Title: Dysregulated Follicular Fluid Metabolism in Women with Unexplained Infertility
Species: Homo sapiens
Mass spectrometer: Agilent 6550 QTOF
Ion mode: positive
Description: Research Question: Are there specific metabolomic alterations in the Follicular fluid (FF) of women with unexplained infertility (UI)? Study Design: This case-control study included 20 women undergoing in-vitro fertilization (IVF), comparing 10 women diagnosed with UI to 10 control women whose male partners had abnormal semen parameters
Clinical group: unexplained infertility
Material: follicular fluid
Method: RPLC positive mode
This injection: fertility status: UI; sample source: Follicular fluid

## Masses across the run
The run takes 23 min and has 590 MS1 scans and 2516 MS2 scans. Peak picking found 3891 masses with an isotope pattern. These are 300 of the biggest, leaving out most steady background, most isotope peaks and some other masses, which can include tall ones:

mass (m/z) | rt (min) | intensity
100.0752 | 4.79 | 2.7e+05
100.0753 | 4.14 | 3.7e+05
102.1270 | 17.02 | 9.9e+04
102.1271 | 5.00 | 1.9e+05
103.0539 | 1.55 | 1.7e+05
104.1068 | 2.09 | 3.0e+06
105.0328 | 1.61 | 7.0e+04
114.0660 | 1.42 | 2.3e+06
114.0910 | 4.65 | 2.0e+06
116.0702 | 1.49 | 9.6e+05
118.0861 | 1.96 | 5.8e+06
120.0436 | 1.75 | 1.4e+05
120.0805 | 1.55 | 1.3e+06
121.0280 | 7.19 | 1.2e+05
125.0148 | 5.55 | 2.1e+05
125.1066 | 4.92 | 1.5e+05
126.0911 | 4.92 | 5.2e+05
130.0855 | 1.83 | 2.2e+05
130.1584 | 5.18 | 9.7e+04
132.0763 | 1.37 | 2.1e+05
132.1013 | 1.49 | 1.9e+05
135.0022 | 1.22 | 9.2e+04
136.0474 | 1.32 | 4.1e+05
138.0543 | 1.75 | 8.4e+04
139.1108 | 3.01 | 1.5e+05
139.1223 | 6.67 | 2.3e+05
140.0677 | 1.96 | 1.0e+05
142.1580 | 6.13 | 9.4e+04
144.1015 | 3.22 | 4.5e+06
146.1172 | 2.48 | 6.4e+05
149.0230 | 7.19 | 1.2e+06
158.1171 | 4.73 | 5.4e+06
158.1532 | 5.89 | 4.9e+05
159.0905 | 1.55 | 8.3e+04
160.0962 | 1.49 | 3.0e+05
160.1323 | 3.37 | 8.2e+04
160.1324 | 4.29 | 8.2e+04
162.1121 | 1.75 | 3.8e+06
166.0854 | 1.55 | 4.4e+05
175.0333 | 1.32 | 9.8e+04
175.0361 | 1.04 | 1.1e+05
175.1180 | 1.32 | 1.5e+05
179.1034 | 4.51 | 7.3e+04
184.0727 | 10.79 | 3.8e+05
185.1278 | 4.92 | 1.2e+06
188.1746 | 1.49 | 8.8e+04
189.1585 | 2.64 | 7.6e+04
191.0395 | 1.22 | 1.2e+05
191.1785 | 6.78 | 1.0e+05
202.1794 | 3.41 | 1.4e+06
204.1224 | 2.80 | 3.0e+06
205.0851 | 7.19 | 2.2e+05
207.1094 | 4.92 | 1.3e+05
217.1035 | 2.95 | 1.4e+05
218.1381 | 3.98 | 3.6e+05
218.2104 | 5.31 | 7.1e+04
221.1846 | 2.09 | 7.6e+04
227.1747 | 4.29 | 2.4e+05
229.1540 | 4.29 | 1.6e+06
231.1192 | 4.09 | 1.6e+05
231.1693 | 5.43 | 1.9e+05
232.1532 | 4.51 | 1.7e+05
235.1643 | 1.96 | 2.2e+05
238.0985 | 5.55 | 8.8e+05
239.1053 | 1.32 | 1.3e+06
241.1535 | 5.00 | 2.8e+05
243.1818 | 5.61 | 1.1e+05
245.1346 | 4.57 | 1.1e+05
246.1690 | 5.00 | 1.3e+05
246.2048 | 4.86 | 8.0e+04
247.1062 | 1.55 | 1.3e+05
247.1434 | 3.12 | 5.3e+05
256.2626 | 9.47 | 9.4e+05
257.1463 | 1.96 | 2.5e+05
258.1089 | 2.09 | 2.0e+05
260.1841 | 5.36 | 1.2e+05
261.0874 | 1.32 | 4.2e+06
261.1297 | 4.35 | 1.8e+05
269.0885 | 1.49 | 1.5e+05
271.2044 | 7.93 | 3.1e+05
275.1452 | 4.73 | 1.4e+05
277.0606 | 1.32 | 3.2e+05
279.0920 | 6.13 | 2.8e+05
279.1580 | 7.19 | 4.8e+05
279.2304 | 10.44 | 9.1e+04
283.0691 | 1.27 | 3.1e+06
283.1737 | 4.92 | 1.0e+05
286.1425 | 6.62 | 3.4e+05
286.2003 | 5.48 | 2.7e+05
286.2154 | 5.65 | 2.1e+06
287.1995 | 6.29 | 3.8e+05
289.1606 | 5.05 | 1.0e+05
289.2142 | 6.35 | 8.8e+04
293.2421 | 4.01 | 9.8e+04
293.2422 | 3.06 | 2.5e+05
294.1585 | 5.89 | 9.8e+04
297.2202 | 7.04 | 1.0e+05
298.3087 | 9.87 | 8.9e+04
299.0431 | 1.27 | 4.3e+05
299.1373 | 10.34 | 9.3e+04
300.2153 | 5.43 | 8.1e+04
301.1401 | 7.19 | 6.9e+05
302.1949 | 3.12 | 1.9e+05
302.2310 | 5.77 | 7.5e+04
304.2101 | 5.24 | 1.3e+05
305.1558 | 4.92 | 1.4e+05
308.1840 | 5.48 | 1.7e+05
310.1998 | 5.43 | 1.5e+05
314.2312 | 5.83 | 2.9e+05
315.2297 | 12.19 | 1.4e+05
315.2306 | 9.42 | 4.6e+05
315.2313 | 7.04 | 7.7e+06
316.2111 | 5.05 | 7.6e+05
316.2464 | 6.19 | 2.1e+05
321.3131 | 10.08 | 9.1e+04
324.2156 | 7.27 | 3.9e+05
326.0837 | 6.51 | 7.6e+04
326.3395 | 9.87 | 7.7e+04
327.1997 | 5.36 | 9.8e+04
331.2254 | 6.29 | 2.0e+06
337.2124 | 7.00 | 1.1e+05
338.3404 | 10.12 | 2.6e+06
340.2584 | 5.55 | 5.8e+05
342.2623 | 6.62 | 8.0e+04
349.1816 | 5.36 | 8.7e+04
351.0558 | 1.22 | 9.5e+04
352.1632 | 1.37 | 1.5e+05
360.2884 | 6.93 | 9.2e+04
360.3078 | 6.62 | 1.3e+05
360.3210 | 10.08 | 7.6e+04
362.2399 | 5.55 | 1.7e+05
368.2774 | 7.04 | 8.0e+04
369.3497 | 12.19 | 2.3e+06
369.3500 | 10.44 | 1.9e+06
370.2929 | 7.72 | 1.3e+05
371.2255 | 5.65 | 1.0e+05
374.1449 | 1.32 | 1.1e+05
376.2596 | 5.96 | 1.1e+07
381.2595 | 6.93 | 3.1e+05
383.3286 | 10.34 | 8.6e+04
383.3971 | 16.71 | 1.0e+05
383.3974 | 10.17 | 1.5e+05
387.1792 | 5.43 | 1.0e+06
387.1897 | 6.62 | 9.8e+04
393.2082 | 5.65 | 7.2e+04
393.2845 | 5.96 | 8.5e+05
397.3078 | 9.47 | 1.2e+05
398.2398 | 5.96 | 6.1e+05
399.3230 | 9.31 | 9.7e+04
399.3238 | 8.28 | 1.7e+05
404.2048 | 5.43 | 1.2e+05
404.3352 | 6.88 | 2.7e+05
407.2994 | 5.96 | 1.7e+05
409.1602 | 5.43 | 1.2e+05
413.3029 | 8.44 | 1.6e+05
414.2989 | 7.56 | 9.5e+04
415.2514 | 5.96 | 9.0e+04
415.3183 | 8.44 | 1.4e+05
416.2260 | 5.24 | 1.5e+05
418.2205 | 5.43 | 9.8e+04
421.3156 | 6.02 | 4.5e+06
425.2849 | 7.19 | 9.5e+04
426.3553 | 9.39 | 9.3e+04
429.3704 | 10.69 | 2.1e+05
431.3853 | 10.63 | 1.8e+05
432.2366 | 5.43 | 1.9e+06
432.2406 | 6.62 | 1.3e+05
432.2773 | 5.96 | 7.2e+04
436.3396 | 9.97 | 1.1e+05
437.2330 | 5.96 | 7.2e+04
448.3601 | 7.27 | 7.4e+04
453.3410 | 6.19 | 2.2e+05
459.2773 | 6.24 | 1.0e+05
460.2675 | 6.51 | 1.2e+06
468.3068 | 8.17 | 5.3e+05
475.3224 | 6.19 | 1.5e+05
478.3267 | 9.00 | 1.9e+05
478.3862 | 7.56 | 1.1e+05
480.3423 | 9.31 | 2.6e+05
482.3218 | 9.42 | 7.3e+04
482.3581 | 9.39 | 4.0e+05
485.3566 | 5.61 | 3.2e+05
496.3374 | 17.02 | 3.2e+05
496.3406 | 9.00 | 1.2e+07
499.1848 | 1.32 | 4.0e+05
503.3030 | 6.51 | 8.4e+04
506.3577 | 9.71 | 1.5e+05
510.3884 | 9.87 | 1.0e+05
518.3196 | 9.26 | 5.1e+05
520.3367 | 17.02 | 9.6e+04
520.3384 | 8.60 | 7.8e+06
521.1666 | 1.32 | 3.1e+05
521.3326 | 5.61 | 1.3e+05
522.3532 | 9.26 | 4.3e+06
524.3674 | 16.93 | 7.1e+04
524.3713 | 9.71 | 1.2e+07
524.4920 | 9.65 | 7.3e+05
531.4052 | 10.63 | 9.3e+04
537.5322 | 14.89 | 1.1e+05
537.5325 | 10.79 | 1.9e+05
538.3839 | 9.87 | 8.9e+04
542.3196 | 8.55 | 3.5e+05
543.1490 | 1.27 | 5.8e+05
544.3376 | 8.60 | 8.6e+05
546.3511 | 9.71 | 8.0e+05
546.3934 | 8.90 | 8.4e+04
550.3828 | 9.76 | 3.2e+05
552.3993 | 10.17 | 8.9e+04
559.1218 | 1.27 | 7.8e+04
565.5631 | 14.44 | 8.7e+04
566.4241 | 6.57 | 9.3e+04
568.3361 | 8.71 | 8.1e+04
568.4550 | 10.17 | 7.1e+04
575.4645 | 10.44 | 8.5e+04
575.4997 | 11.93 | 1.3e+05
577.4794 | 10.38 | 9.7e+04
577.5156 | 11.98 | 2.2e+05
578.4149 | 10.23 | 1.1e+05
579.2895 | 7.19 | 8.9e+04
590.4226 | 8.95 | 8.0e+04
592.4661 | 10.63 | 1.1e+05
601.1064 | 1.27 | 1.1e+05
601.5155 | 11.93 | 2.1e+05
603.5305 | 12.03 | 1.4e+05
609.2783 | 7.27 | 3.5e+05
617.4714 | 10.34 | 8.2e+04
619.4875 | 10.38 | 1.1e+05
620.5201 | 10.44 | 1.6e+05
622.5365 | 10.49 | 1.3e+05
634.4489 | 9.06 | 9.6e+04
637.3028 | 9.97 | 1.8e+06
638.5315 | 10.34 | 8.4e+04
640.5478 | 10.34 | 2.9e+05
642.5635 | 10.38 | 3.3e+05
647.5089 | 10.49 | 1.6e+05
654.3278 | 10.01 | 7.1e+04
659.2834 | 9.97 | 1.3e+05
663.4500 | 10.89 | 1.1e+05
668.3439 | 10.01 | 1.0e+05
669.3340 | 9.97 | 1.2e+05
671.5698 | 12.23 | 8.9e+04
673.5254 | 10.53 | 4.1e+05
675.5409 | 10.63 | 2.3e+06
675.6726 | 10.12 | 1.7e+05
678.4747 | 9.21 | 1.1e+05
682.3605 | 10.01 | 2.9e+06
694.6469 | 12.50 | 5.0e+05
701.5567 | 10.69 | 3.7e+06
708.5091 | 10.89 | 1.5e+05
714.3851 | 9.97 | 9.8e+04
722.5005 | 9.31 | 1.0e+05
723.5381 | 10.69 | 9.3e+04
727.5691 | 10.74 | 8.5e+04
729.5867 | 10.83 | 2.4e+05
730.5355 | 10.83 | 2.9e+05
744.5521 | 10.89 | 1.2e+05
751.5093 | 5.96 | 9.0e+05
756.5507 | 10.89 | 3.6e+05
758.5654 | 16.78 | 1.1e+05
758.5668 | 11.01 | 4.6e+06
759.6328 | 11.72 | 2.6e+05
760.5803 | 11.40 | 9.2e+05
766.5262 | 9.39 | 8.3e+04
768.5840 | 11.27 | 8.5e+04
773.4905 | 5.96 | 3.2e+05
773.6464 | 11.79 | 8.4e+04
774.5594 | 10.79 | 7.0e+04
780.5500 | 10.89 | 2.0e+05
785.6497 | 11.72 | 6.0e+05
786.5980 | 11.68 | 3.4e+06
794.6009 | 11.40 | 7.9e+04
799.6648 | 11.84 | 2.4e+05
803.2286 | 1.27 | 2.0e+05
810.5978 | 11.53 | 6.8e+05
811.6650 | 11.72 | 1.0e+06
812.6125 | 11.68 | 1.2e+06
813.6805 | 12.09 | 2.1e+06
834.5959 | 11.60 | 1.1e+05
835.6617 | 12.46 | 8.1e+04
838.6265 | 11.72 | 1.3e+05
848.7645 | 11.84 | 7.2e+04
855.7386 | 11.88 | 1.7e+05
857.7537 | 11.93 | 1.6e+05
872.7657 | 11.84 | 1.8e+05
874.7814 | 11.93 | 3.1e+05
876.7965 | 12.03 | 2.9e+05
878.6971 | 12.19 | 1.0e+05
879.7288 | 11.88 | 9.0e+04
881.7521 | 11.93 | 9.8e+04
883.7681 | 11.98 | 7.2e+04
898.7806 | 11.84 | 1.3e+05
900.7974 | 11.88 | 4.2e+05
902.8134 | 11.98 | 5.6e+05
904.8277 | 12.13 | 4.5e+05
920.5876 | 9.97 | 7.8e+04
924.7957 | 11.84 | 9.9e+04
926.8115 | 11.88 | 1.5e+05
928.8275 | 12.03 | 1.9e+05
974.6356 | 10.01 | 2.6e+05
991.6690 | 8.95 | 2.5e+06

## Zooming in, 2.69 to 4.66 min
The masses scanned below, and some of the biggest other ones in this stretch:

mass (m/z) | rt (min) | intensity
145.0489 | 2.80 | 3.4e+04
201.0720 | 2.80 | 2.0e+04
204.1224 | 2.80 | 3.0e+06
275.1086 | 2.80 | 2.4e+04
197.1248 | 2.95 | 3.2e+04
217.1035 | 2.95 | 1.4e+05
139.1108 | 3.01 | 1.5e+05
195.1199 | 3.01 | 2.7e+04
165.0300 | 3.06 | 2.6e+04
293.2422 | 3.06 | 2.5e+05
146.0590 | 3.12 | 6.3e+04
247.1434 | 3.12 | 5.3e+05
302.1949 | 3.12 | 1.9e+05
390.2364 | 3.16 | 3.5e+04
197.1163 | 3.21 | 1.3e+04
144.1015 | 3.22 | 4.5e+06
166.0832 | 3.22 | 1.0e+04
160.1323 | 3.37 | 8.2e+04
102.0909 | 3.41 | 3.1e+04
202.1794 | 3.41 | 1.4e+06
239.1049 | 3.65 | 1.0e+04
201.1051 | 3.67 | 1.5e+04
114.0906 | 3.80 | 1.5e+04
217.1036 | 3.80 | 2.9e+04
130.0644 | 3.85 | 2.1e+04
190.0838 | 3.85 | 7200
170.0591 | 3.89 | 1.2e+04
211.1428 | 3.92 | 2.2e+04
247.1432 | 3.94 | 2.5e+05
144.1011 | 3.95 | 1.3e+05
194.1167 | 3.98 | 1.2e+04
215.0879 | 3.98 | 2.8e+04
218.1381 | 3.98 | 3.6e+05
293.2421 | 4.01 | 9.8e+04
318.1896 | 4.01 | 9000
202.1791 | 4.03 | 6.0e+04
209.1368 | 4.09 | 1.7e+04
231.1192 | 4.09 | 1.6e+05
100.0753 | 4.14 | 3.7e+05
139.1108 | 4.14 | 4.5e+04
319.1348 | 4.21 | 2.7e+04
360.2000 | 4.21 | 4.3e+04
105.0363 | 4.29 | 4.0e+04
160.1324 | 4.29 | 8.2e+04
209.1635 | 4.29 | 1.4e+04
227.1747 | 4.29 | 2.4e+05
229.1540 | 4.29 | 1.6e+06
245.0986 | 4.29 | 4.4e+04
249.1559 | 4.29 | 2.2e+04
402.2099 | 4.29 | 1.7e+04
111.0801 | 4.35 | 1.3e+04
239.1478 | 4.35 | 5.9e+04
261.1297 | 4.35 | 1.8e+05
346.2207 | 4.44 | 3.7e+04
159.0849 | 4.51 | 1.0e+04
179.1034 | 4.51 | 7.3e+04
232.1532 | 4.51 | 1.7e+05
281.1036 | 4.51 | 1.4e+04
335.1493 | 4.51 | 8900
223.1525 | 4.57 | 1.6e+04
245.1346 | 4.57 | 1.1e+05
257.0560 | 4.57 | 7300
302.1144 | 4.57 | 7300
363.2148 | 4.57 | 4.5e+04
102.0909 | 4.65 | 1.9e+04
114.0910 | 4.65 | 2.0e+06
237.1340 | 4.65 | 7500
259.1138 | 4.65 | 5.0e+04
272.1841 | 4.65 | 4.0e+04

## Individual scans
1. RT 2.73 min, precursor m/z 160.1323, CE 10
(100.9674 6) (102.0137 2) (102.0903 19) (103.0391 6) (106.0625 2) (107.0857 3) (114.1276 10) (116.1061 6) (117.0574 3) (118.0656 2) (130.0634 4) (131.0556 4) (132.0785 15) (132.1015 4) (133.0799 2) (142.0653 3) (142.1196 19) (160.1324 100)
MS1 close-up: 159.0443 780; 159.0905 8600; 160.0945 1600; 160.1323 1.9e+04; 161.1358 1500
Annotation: Ion formula C8H18NO2+; adduct and structure open. Possibly formed in the source.

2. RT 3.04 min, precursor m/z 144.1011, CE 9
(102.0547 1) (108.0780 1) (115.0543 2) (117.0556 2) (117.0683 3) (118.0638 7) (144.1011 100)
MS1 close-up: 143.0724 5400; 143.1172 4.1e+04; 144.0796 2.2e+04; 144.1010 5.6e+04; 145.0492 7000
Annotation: Ion formula C7H14NO2+; adduct and structure open. This scan alone may not settle the call.

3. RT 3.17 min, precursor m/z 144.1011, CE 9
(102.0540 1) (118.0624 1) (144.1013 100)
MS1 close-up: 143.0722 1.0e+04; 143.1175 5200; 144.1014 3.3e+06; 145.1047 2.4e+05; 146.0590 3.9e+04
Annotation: Ion formula C7H14NO2+; adduct and structure open.
Peak formulas, by exact mass:
144.1013: C7H14NO2+ precursor
102.0540: C4H8NO2+ loss of C3H6

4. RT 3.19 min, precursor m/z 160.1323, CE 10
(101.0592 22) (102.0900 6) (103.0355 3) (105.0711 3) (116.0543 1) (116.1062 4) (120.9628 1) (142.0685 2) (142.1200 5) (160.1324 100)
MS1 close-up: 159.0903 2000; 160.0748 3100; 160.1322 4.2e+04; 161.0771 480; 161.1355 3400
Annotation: Ion formula C8H18NO2+; adduct and structure open. Possibly formed in the source.
Peak formulas, by exact mass:
160.1324: C8H18NO2+ precursor
116.1062: C6H14NO+ loss of C2H4O
102.0900: C5H12NO+ loss of C3H6O
101.0592: C5H9O2+ loss of C3H9N

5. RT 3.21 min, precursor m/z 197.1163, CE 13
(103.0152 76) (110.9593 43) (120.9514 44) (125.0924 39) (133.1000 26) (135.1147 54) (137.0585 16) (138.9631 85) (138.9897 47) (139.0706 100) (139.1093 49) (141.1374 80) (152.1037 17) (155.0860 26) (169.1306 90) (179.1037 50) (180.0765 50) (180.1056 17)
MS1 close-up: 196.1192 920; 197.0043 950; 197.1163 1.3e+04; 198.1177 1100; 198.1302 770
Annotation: Ion formula probably C11H17O3+.

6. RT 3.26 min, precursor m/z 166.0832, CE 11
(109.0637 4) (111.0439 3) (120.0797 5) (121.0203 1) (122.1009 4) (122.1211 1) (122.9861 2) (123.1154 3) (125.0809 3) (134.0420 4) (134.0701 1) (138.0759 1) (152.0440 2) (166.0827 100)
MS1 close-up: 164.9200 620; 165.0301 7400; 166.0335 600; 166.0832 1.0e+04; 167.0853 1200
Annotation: Ion formula C7H13NNaO2+; adduct and structure open. This ion alone may not settle the call.

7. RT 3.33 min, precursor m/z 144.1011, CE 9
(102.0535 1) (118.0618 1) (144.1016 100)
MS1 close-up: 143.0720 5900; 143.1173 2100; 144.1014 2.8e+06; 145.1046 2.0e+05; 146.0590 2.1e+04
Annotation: Ion formula C7H14NO2+; adduct and structure open. This scan alone may not settle the call.

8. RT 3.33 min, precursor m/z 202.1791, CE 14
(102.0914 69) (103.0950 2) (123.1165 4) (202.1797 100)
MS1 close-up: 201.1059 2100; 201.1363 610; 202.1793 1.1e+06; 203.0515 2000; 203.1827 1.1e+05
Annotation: Likely 4-Hydroxy-1-(2-hydroxyethyl)-2,2,6,6-tetramethylpiperidine, CC1(C)CC(O)CC(C)(C)N1CCO (C11H23NO2, [M+H]+).
Peak formulas, by exact mass:
202.1797: C11H24NO2+ precursor
123.1165: C9H15+
102.0914: C5H12NO+
Possible structures for C11H23NO2 [M+H]+ (probability):
4-Hydroxy-1-(2-hydroxyethyl)-2,2,6,6-tetramethylpiperidine, CC1(C)CC(O)CC(C)(C)N1CCO: 71%
1-(2-hydroxyethyl)-2,2,5,6-tetramethylpiperidin-4-ol, CC1C(O)CC(C)(C)N(CCO)C1C: 3%
none of these: 26%

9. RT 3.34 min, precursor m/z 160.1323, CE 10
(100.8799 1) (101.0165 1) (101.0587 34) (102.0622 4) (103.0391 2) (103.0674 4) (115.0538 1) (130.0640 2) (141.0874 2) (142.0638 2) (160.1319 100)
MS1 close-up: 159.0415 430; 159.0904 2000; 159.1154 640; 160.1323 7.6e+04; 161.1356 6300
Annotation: Ion formula C8H18NO2+; adduct and structure open. This scan alone may not settle the call.
Peak formulas, by exact mass:
160.1319: C8H18NO2+ precursor
101.0587: C5H9O2+ loss of C3H9N

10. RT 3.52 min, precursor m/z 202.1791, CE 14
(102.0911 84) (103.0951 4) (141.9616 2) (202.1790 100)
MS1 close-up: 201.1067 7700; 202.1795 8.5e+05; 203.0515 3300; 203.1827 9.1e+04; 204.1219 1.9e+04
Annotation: [M+H]+ of C11H23NO2; a weak lead is 4-Hydroxy-1-(2-hydroxyethyl)-2,2,6,6-tetramethylpiperidine, CC1(C)CC(O)CC(C)(C)N1CCO or something close to it.
Peak formulas, by exact mass:
202.1790: C11H24NO2+ precursor
102.0911: C5H12NO+
Possible structures for C11H23NO2 [M+H]+ (probability):
4-Hydroxy-1-(2-hydroxyethyl)-2,2,6,6-tetramethylpiperidine, CC1(C)CC(O)CC(C)(C)N1CCO: 47%
1-(2-hydroxyethyl)-2,2,5,6-tetramethylpiperidin-4-ol, CC1C(O)CC(C)(C)N(CCO)C1C: 4%
1-hydroxy-2,2,6-trimethyl-6-propylpiperidin-4-ol, CCCC1(C)CC(O)CC(C)(C)N1O: 4%
none of these: 45%

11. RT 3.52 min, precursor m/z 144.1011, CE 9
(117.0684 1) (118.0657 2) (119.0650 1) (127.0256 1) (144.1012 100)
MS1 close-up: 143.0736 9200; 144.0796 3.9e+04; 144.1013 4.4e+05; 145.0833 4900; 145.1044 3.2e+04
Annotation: Ion formula C7H14NO2+; adduct and structure open.

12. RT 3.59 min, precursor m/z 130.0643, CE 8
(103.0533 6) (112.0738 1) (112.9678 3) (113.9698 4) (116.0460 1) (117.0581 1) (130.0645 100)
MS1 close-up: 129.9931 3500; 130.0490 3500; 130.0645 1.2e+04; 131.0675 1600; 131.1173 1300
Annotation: Ion formula C9H8N+; adduct and structure open.

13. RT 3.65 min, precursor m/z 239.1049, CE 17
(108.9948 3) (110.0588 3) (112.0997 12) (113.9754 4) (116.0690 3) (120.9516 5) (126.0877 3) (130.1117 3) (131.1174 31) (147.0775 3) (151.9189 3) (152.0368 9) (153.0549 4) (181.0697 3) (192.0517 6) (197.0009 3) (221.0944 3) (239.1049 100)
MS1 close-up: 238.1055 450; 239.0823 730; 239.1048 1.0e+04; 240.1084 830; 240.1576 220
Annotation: [M+H]+ of C8H18N2O4S; best candidate, uncertain: 4-(2-Hydroxyethyl)-1-piperazineethanesulfonic acid, O=S(=O)(O)CCN1CCN(CCO)CC1.
Peak formulas, by exact mass:
239.1049: C8H19N2O4S+ precursor
221.0944: C8H17N2O3S+ loss of H2O
152.0368: C4H10NO3S+ loss of C4H9NO
131.1174: C6H15N2O+
116.0690: C5H10NO2+
113.9754: C4H2O2S+•
110.0588: C6H8NO+
108.9948: C2H5O3S+
Possible structures for C8H18N2O4S [M+H]+ (probability):
4-(2-Hydroxyethyl)-1-piperazineethanesulfonic acid, O=S(=O)(O)CCN1CCN(CCO)CC1: 58%
none of these: 42%

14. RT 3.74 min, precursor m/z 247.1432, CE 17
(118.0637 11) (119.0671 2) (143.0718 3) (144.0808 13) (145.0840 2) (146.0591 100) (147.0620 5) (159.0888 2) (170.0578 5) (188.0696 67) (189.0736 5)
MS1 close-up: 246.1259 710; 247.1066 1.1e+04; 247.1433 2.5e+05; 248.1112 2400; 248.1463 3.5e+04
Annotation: Ion formula C14H19N2O2+; adduct and structure open. Class: Carboxylic acids and derivatives.
Peak formulas, by exact mass:
188.0696: C11H10NO2+ loss of C3H9N
146.0591: C9H8NO+
144.0808: C10H10N+
118.0637: C8H8N+

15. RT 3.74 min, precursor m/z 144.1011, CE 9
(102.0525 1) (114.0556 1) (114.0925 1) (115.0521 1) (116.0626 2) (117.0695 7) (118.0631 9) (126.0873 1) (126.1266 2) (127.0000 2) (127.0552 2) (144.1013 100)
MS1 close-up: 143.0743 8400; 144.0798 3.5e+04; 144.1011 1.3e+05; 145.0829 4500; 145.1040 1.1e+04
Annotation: Ion formula probably C7H14NO2+.

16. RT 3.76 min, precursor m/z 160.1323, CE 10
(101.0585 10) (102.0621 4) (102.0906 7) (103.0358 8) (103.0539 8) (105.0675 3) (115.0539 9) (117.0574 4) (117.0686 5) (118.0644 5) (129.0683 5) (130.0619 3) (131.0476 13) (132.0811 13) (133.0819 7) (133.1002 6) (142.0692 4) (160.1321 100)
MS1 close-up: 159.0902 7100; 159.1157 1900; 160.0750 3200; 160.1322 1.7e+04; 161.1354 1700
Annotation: Ion formula probably C8H18NO2+. Possibly formed in the source.

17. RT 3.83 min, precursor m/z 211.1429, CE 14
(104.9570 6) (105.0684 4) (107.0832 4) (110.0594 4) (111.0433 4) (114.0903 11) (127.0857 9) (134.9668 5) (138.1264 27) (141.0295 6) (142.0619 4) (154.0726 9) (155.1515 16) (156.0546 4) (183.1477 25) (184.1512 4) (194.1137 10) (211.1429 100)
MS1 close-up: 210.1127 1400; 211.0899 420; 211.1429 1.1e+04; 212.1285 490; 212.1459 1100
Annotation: [M+H]+ of C11H18N2O2; a weak lead is Cyclo(proline-leucine), CC(C)CC1NC(=O)C2CCCN2C1=O or something close to it.
Peak formulas, by exact mass:
211.1429: C11H19N2O2+ precursor
183.1477: C10H19N2O+ loss of CO
154.0726: C7H10N2O2+•
138.1264: C9H16N+ loss of C2H3NO2
127.0857: C6H11N2O+ loss of C5H8O
114.0903: C6H12NO+ loss of C5H7NO
111.0433: C6H7O2+
110.0594: C6H8NO+
105.0684: C8H9+

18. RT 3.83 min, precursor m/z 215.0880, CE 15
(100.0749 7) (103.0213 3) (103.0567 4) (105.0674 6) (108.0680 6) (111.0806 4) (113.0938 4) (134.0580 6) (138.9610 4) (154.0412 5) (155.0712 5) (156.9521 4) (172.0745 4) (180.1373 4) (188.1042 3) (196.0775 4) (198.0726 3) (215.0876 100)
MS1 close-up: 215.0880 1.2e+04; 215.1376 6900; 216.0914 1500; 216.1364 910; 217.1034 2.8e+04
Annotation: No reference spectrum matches. No formula scored well.

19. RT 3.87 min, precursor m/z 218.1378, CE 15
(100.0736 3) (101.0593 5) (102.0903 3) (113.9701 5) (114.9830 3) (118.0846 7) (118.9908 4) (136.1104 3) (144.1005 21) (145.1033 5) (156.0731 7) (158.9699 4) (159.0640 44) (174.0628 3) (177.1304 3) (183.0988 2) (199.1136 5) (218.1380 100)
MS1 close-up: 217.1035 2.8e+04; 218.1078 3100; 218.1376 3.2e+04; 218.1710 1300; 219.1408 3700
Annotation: Ion formula probably C10H20NO4+.
Peak formulas, by exact mass:
218.1380: C10H20NO4+ precursor
159.0640: C7H11O4+ loss of C3H9N
144.1005: C7H14NO2+ loss of C3H6O2
136.1104: C9H14N+
118.0846: C5H12NO2+
102.0903: C5H12NO+
101.0593: C5H9O2+
Possible structures for C10H20NO4 [M]+ (probability):
aclatonium, CC(=O)OC(C)C(=O)OCC[N+](C)(C)C: 17%
none of these: 83%

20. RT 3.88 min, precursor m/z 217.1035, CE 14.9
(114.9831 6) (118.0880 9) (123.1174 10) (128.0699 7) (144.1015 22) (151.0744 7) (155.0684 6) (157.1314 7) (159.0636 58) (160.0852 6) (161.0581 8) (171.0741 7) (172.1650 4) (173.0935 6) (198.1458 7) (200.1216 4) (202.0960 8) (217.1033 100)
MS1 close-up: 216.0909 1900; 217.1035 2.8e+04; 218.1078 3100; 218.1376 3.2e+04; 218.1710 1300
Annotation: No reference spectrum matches. No formula scored well. Low-mass fragments fit 144.1015 C7H14NO2+.

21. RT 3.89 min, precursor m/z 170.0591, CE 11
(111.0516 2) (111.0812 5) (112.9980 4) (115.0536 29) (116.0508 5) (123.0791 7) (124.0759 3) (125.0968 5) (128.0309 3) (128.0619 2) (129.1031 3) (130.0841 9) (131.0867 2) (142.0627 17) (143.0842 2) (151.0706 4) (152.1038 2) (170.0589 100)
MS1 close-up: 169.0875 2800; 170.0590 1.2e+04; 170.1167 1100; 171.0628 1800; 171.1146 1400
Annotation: Ion formula probably C11H8NO+.

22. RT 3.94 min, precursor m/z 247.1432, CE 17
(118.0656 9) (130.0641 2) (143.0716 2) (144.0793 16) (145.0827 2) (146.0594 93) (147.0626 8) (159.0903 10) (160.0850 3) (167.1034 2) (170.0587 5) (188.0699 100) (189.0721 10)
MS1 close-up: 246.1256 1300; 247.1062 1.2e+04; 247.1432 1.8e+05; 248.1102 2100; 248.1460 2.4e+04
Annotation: Ion formula C14H19N2O2+; adduct and structure open.
Peak formulas, by exact mass:
188.0699: C11H10NO2+ loss of C3H9N
170.0587: C11H8NO+
159.0903: C10H11N2+ loss of C4H8O2
146.0594: C9H8NO+
144.0793: C10H10N+

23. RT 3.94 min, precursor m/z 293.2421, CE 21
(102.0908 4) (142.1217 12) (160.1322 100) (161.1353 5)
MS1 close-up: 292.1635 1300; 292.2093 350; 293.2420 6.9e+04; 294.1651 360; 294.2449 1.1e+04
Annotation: [M+H]+ of C14H32N2O4; best candidate, uncertain: Edetol, CC(O)CN(CCN(CC(C)O)CC(C)O)CC(C)O.
Peak formulas, by exact mass:
160.1322: C8H18NO2+
142.1217: C8H16NO+
Possible structures for C14H32N2O4 [M+H]+ (probability):
Edetol, CC(O)CN(CCN(CC(C)O)CC(C)O)CC(C)O: 53%
none of these: 47%

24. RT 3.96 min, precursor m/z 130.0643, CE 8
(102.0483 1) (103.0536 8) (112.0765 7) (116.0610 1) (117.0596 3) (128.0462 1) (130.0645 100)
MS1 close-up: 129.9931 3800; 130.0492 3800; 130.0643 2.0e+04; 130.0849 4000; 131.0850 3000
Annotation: Ion formula C9H8N+; adduct and structure open.

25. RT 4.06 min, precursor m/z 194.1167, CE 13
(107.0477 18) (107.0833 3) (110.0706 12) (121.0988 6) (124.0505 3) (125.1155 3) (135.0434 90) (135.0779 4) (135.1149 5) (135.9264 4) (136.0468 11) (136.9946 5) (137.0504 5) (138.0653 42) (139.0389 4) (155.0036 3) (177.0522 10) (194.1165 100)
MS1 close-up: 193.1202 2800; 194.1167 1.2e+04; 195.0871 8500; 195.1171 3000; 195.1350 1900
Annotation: Ion formula C11H16NO2+; adduct and structure open. This scan alone may not settle the call.
Peak formulas, by exact mass:
194.1165: C11H16NO2+ precursor
135.0434: C8H7O2+ loss of C3H9N
107.0477: C7H7O+ loss of C4H9NO

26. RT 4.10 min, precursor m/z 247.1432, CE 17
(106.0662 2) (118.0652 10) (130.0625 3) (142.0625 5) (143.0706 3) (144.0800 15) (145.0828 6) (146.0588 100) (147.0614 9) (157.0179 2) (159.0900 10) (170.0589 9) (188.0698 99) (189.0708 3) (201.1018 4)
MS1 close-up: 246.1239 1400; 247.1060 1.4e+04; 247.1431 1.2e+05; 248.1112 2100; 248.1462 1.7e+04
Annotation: Ion formula C14H19N2O2+; adduct and structure open. Class: Carboxylic acids and derivatives.
Peak formulas, by exact mass:
201.1018: C12H13N2O+ loss of C2H6O
188.0698: C11H10NO2+ loss of C3H9N
170.0589: C11H8NO+
159.0900: C10H11N2+ loss of C4H8O2
146.0588: C9H8NO+
144.0800: C10H10N+
118.0652: C8H8N+

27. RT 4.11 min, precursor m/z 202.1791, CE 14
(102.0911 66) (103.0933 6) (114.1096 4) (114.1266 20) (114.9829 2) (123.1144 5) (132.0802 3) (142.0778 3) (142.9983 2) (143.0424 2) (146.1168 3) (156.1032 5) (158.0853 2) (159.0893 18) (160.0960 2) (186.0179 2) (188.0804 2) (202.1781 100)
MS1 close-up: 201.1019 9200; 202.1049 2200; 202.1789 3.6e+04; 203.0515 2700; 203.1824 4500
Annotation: [M+H]+ of C11H23NO2; a weak lead is 4-Hydroxy-1-(2-hydroxyethyl)-2,2,6,6-tetramethylpiperidine, CC1(C)CC(O)CC(C)(C)N1CCO or something close to it.
Peak formulas, by exact mass:
202.1781: C11H24NO2+ precursor
146.1168: C7H16NO2+ loss of C4H8
114.1266: C7H16N+ loss of C4H8O2
102.0911: C5H12NO+
Possible structures for C11H23NO2 [M+H]+ (probability):
4-Hydroxy-1-(2-hydroxyethyl)-2,2,6,6-tetramethylpiperidine, CC1(C)CC(O)CC(C)(C)N1CCO: 43%
none of these: 57%

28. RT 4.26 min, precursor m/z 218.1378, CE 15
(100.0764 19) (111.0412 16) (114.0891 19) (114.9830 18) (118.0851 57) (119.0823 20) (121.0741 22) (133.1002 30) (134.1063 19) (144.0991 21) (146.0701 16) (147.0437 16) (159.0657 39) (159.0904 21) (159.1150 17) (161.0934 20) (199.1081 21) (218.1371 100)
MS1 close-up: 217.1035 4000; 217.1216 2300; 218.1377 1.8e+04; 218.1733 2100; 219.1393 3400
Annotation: Ion formula probably C10H20NO4+. This scan alone may not settle the call.

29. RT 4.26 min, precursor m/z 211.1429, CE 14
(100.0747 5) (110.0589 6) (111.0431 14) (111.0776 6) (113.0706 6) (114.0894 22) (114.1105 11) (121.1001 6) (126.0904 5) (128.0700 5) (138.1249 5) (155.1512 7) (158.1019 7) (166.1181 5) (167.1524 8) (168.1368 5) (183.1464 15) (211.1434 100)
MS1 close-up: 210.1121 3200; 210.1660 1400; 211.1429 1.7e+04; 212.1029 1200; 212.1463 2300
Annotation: Ion formula C11H19N2O2+; adduct and structure open.

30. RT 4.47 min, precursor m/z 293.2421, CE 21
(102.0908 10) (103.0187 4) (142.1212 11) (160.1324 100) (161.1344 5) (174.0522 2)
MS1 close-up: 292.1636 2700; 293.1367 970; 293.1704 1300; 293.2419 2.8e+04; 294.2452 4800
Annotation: [M+H]+ of C14H32N2O4; best candidate, uncertain: Edetol, CC(O)CN(CCN(CC(C)O)CC(C)O)CC(C)O.
Peak formulas, by exact mass:
160.1324: C8H18NO2+
142.1212: C8H16NO+
102.0908: C5H12NO+
Possible structures for C14H32N2O4 [M+H]+ (probability):
Edetol, CC(O)CN(CCN(CC(C)O)CC(C)O)CC(C)O: 53%
none of these: 47%

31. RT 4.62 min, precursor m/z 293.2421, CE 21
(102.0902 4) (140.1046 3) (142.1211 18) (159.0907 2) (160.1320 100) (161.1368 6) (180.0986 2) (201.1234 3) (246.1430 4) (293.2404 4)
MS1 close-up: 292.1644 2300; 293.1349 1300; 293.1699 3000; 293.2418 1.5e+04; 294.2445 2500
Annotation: [M+H]+ of C14H32N2O4; best candidate, uncertain: Edetol, CC(O)CN(CCN(CC(C)O)CC(C)O)CC(C)O. This spectrum alone may not be enough to confirm it.
Peak formulas, by exact mass:
293.2404: C14H33N2O4+ precursor
160.1320: C8H18NO2+
142.1211: C8H16NO+
Possible structures for C14H32N2O4 [M+H]+ (probability):
Edetol, CC(O)CN(CCN(CC(C)O)CC(C)O)CC(C)O: 62%
none of these: 38%

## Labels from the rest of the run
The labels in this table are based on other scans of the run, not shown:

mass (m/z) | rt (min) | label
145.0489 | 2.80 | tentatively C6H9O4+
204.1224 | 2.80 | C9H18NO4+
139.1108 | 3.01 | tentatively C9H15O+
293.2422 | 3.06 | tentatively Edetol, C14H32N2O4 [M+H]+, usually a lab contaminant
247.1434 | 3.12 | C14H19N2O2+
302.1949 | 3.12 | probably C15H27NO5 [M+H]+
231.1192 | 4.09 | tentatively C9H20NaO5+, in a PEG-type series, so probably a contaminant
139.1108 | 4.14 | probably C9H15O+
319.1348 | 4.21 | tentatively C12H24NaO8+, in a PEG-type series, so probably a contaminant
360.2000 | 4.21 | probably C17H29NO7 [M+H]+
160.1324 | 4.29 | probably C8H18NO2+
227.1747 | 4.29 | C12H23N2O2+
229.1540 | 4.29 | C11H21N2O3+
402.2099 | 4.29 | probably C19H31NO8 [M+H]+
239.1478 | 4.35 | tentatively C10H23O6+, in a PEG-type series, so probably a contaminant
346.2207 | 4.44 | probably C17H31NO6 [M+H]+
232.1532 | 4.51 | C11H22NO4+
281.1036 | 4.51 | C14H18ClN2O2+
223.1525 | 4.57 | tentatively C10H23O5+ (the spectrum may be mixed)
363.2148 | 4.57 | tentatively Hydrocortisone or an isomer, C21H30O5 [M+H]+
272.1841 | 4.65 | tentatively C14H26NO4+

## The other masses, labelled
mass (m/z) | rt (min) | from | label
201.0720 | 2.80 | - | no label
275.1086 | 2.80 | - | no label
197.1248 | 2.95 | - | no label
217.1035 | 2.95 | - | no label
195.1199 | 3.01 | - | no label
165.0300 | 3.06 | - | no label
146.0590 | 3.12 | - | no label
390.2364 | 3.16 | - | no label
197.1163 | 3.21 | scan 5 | tentatively C11H17O3+
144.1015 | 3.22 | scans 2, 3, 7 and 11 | probably C7H14NO2+
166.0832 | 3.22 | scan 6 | probably C7H13NNaO2+
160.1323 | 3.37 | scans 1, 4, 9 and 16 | probably C8H18NO2+
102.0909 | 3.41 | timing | probably an in-source fragment of the molecule that gives 202.1794 (C11H23NO2), usually a lab contaminant
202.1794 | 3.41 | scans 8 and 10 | likely 4-Hydroxy-1-(2-hydroxyethyl)-2,2,6,6-tetramethylpiperidine, C11H23NO2 [M+H]+, usually a lab contaminant
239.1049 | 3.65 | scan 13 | tentatively 4-(2-Hydroxyethyl)-1-piperazineethanesulfonic acid, C8H18N2O4S [M+H]+, usually a lab contaminant
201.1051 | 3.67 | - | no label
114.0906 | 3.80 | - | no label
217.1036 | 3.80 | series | probably an ethoxylated polymer, one of a series with steps of C2H4O
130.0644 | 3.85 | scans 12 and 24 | probably C9H8N+
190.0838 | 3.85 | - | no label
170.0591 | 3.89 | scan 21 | tentatively C11H8NO+
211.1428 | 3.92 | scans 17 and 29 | tentatively Cyclo(proline-leucine) or an isomer, C11H18N2O2 [M+H]+
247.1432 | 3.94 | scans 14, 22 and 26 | C14H19N2O2+
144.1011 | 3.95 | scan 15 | tentatively C7H14NO2+
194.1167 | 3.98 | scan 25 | probably C11H16NO2+
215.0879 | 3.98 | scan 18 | no label
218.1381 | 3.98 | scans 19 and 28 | tentatively C10H20NO4+
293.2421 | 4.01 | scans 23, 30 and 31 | tentatively Edetol, C14H32N2O4 [M+H]+, usually a lab contaminant
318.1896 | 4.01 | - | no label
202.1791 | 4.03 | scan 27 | tentatively 4-Hydroxy-1-(2-hydroxyethyl)-2,2,6,6-tetramethylpiperidine or an isomer, C11H23NO2 [M+H]+, usually a lab contaminant
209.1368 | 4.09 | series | probably an ethoxylated polymer, one of a series with steps of C2H4O
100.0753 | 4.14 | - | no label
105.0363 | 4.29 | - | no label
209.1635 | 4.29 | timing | probably [M+H-H2O]+ of the molecule that gives 227.1747 (C12H22N2O2)
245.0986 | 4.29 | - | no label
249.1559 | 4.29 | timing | probably [M+Na]+ of the molecule that gives 227.1747 (C12H22N2O2)
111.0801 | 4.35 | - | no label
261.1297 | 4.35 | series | probably an ethoxylated polymer, one of a series with steps of C2H4O
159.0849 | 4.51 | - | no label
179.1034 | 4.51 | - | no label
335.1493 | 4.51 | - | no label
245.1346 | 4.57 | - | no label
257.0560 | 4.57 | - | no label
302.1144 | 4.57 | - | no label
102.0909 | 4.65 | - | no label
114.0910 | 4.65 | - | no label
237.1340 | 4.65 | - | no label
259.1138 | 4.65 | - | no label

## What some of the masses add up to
- At 3.41 min, 2 masses probably come from one molecule, likely 4-Hydroxy-1-(2-hydroxyethyl)-2,2,6,6-tetramethylpiperidine (C11H23NO2), usually a lab contaminant: 202.1794 [M+H]+ and 102.0909 fragment.
- At 4.29 min, 3 masses probably come from one molecule, C12H22N2O2: 227.1747 [M+H]+, 249.1559 [M+Na]+ and 209.1635 [M+H-H2O]+.